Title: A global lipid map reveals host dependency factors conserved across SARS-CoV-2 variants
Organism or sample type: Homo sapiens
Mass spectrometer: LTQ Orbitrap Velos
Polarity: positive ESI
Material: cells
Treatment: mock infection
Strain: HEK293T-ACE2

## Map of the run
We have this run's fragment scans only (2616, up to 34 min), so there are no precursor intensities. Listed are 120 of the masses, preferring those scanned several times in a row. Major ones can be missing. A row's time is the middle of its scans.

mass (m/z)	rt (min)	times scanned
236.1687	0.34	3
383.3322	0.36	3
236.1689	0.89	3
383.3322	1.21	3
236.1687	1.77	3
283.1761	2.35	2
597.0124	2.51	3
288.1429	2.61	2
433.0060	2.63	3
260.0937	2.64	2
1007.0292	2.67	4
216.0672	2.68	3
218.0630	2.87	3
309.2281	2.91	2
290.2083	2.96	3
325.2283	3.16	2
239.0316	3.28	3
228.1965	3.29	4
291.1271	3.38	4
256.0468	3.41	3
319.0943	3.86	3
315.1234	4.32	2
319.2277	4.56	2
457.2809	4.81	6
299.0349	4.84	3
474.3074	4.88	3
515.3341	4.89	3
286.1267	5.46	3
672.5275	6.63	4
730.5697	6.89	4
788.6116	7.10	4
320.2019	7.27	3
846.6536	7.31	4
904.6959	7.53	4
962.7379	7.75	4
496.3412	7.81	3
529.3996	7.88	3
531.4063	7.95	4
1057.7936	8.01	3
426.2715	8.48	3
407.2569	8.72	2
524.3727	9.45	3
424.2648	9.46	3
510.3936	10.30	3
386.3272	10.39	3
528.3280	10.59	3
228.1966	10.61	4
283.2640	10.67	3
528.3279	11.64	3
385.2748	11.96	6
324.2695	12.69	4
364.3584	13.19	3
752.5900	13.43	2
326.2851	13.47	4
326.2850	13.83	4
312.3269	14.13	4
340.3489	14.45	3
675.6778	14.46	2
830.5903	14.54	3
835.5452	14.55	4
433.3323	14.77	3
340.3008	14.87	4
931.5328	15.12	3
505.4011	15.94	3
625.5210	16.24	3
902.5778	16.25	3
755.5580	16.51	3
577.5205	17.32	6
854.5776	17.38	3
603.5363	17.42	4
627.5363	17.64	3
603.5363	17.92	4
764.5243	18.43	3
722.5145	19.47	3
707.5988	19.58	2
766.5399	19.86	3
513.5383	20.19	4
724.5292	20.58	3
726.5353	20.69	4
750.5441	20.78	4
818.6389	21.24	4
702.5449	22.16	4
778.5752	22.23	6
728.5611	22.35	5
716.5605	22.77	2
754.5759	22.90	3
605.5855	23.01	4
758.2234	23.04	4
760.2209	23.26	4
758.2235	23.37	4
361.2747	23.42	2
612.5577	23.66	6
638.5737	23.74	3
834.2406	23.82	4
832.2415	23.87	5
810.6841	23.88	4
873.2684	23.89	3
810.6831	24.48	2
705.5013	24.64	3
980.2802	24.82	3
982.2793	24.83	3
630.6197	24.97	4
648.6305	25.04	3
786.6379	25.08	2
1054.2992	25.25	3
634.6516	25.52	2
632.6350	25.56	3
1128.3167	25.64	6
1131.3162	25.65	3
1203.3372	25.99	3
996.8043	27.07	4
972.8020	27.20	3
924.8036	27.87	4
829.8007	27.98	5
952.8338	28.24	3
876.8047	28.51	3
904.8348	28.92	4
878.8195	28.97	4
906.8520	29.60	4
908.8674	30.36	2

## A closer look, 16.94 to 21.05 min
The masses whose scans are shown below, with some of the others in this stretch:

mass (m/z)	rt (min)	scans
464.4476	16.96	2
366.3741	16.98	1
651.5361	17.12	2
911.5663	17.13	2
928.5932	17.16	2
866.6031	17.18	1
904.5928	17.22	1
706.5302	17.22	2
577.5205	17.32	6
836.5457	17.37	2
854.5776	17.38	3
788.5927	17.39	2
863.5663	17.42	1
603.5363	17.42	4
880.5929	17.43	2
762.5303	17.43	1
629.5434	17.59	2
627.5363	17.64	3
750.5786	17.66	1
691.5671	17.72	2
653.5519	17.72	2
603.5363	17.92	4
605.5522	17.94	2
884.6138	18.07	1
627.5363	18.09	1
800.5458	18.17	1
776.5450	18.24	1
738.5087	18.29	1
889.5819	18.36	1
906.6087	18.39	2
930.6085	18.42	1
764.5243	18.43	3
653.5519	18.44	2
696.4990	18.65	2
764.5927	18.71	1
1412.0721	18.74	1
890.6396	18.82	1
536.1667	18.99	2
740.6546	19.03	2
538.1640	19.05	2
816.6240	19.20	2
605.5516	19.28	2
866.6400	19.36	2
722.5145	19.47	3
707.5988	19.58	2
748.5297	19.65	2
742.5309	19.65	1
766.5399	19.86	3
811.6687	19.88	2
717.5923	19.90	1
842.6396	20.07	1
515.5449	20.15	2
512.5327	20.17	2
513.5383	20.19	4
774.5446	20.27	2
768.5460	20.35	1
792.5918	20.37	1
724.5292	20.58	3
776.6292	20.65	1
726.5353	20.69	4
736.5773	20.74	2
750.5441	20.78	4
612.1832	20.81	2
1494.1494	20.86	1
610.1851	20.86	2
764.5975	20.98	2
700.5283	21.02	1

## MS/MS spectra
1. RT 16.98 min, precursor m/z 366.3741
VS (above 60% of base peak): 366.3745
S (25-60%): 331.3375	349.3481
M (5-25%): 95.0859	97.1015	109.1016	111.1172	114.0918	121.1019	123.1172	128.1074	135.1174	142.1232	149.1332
C24H48NO+; most likely C24H47NO as [M+H]+. No structure assigned. Likely class: Fatty Acyls.
Peaks:
  95.0859 C7H11+
  97.1015 C7H13+
  109.1016 C8H13+
  111.1172 C8H15+
  114.0918 C6H12NO+
  121.1019 C9H13+
  123.1172 C9H15+
  128.1074 C7H14NO+
  135.1174 C10H15+
  142.1232 C8H16NO+
  149.1332 C11H17+
  331.3375 C24H43+ loss of H2O + NH3
  349.3481 C24H45O+ loss of NH3
  366.3745 precursor

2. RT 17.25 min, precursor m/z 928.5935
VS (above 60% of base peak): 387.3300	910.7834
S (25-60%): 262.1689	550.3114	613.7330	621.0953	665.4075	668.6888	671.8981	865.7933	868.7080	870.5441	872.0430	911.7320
Best ion formula, uncertain: C49H87NO13P+. Much of the strong signal is not assigned to this ion.

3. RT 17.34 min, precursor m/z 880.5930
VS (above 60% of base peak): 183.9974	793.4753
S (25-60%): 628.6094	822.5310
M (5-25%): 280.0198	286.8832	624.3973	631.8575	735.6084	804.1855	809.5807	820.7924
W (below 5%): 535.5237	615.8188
Best ion formula, uncertain: C45H87NO13P+.

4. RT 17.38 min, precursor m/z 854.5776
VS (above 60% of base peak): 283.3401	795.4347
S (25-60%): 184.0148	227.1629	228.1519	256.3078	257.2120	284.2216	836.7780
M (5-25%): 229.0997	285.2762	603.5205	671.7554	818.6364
Best ion formula, uncertain: C43H85NO13P+.

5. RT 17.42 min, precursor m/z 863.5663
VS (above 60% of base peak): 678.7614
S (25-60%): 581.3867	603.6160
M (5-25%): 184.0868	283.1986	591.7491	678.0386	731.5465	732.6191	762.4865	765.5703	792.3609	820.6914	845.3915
Best ion formula, uncertain: C45H84O13P+. Another ion of the same compound would help confirm this. Much of the strong signal is not assigned to this ion.

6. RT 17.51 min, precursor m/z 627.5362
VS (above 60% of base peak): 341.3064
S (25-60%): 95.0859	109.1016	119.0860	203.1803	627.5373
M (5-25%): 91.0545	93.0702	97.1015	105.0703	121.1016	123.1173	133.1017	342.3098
Best ion formula, uncertain: C41H71O4+.
Peaks:
  91.0545 C7H7+
  93.0702 C7H9+
  95.0859 C7H11+
  97.1015 C7H13+
  105.0703 C8H9+
  109.1016 C8H13+
  119.0860 C9H11+
  121.1016 C9H13+
  123.1173 C9H15+
  133.1017 C10H13+
  203.1803 C15H23+
  341.3064 C21H41O3+
  627.5373 precursor

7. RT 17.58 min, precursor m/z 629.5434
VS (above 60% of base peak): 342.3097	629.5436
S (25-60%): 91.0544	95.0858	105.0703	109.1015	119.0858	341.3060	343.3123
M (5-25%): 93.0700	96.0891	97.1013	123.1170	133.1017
Best ion formula, uncertain: C41H71O4+. Likely class: Glycerolipids. The selected precursor is its M+2 isotope peak.

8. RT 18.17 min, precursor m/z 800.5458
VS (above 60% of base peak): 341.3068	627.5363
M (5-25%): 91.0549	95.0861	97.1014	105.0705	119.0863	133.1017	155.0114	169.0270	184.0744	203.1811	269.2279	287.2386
C43H79NO10P+; most likely C43H78NO10P as [M+H]+. No structure assigned.
Peaks:
  91.0549 C7H7+
  95.0861 C7H11+
  97.1014 C7H13+
  105.0705 C8H9+
  119.0863 C9H11+
  133.1017 C10H13+
  155.0114 C3H8O5P+
  169.0270 C4H10O5P+
  184.0744 C5H15NO4P+
  203.1811 C15H23+
  269.2279 C20H29+
  287.2386 C20H31O+
  341.3068 C21H41O3+
  627.5363 C41H71O4+

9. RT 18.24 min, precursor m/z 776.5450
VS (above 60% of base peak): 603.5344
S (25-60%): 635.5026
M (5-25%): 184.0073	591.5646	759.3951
Best ion formula, uncertain: C41H79NO10P+. This scan alone may not settle the call.
Peaks:
  603.5344 C39H71O4+
  635.5026 C35H72O7P+

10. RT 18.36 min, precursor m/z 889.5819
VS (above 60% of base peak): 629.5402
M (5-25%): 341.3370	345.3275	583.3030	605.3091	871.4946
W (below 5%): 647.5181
Best ion formula, uncertain: C47H86O13P+. This scan alone may not settle the call.

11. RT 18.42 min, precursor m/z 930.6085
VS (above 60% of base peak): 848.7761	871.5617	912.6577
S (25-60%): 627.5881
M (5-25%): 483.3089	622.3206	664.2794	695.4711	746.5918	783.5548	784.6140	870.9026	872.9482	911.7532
Best ion formula, uncertain: C49H89NO13P+.

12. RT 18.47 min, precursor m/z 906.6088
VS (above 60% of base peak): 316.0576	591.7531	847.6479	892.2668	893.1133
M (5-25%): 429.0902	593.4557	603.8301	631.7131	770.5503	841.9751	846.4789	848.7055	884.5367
Best ion formula, uncertain: C47H89NO13P+. Much of the strong signal is not assigned to this ion.

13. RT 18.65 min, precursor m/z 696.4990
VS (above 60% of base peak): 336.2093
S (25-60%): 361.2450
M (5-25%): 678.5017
C39H71NO7P+; most likely C39H70NO7P as [M+H]+. No structure assigned. This scan alone may not settle the call.

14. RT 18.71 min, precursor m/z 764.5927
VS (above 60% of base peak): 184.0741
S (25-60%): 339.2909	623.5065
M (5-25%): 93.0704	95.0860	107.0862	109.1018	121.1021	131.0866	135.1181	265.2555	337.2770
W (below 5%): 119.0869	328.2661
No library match. No confident formula. Fragments with one fitting formula: 131.0866 C10H11+, 121.1021 C9H13+, 109.1018 C8H13+, 107.0862 C8H11+, 95.0860 C7H11+, 93.0704 C7H9+.

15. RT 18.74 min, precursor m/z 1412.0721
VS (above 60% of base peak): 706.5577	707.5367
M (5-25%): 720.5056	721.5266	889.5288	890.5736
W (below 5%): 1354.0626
Best ion formula, uncertain: C76H153N2O16P2+. Another ion of the same compound would help confirm this. Much of the strong signal is not assigned to this ion.

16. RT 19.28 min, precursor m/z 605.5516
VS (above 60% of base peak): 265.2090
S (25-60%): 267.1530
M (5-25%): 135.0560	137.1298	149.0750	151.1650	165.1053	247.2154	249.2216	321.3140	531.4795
Best ion formula, uncertain: C39H73O4+. This scan alone may not settle the call. Much of the strong signal is not assigned to this ion.

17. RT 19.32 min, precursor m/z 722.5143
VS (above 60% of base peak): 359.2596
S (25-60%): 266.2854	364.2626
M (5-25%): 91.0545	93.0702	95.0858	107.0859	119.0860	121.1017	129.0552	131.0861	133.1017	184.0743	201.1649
PE O-36:6, C41H72NO7P, [M+H]+ (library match).
Peaks:
  91.0545 C7H7+
  93.0702 C7H9+
  95.0858 C7H11+
  107.0859 C8H11+
  119.0860 C9H11+
  121.1017 C9H13+
  129.0552 C6H9O3+
  131.0861 C10H11+
  133.1017 C10H13+
  184.0743 C5H15NO4P+
  201.1649 C15H21+
  266.2854 C18H36N+
  359.2596 C23H35O3+
  364.2626 C18H39NO4P+

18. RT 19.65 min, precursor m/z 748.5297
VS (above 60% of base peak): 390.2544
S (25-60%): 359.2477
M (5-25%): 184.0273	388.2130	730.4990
Ion formula C43H75NO7P+; adduct and structure open. This scan alone may not settle the call.
Peaks:
  359.2477 C22H33NO3+•

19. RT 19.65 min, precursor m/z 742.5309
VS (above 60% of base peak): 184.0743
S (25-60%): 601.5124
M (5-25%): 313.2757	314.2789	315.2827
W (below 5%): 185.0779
Best ion formula, uncertain: C41H75NO8P+. The selected precursor is its M+2 isotope peak.

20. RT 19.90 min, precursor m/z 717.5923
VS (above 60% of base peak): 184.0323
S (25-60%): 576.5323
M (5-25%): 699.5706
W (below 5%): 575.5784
Best ion formula, uncertain: C40H82N2O6P+. This scan alone may not settle the call.
Peaks:
  575.5784 C39H75O2+

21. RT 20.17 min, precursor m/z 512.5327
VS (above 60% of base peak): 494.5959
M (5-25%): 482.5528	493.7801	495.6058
Reads as inorganic or metal-containing ion.

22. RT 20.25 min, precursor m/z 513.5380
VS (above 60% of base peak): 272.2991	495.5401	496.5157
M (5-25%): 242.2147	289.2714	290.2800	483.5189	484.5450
Reads as inorganic or metal-containing ion. This scan alone may not settle the call.

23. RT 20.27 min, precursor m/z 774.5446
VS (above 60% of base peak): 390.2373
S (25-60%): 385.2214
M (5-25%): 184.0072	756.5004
Best ion formula, uncertain: C45H77NO7P+. This scan alone may not settle the call.

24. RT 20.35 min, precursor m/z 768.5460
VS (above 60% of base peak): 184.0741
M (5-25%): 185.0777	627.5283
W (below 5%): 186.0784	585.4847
Best ion formula, uncertain: C43H77NO8P+. The selected precursor is its M+2 isotope peak.

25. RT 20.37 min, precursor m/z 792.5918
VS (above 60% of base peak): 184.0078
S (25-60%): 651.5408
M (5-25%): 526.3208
Best ion formula, uncertain: C46H83NO7P+.

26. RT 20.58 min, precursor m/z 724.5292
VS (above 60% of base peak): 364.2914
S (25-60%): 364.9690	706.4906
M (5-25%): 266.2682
Best ion formula, uncertain: C41H75NO7P+. This scan alone may not settle the call.

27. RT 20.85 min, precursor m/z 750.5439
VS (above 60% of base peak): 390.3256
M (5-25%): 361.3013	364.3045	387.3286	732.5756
Tentatively the lipid PE 38:4 (C43H78NO8P, [M+H-H2O]+).
Peaks:
  387.3286 C26H43O2+

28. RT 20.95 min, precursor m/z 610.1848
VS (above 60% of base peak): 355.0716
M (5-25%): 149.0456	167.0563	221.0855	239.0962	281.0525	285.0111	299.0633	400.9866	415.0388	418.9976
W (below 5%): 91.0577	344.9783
Reads as siloxane background ion.

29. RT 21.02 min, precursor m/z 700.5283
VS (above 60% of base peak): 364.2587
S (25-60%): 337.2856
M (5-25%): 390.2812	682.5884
Ion formula C39H75NO7P+; adduct and structure open. This scan alone may not settle the call.

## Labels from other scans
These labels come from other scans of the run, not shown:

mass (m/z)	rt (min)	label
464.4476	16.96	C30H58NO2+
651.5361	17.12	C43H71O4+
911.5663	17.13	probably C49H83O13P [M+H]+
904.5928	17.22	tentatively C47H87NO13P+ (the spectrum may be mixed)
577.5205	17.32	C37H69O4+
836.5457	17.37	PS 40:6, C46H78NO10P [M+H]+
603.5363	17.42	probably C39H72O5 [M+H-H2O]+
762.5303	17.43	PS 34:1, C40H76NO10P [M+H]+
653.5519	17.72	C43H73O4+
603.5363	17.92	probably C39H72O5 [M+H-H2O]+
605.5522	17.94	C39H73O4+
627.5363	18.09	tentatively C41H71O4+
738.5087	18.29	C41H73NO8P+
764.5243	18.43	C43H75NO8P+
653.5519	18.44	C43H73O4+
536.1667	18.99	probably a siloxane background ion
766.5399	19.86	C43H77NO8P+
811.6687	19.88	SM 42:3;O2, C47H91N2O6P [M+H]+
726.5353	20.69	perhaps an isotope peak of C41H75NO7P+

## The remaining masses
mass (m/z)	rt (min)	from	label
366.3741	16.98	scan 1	probably C24H47NO [M+H]+
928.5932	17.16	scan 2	tentatively C49H87NO13P+ (the spectrum may be mixed)
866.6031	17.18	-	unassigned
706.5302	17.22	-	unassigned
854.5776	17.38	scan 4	tentatively C43H85NO13P+
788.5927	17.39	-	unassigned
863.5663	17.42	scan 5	tentatively C45H84O13P+ (the spectrum may be mixed)
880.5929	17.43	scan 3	tentatively C45H87NO13P+
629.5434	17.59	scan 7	perhaps an isotope peak of C41H71O4+
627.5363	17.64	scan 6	tentatively C41H71O4+
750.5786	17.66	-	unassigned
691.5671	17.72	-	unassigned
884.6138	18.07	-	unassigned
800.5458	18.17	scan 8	probably C43H78NO10P [M+H]+
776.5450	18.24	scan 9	tentatively C41H79NO10P+
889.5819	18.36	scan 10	tentatively C47H86O13P+
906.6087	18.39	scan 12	tentatively C47H89NO13P+ (the spectrum may be mixed)
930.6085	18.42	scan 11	tentatively C49H89NO13P+
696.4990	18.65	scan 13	probably C39H70NO7P [M+H]+
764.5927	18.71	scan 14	unassigned
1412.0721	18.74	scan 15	tentatively C76H153N2O16P2+ (the spectrum may be mixed)
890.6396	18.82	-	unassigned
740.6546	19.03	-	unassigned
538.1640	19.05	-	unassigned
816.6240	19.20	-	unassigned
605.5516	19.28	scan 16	tentatively C39H73O4+ (the spectrum may be mixed)
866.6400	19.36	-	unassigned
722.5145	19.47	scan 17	putatively PE O-36:6, C41H72NO7P [M+H]+
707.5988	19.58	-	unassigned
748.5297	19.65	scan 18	probably C43H75NO7P+
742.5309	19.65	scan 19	perhaps an isotope peak of C41H75NO8P+
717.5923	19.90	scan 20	tentatively C40H82N2O6P+
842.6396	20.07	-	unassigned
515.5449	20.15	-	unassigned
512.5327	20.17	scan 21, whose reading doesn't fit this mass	unassigned
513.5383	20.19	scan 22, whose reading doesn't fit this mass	unassigned
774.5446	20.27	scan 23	tentatively C45H77NO7P+
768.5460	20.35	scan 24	perhaps an isotope peak of C43H77NO8P+
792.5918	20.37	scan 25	tentatively C46H83NO7P+
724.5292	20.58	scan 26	tentatively C41H75NO7P+
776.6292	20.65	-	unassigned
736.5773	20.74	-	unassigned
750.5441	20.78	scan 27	tentatively PE 38:4, C43H78NO8P [M+H-H2O]+
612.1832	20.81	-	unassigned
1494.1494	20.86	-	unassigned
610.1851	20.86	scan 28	probably a siloxane background ion
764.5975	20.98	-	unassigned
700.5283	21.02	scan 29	probably C39H75NO7P+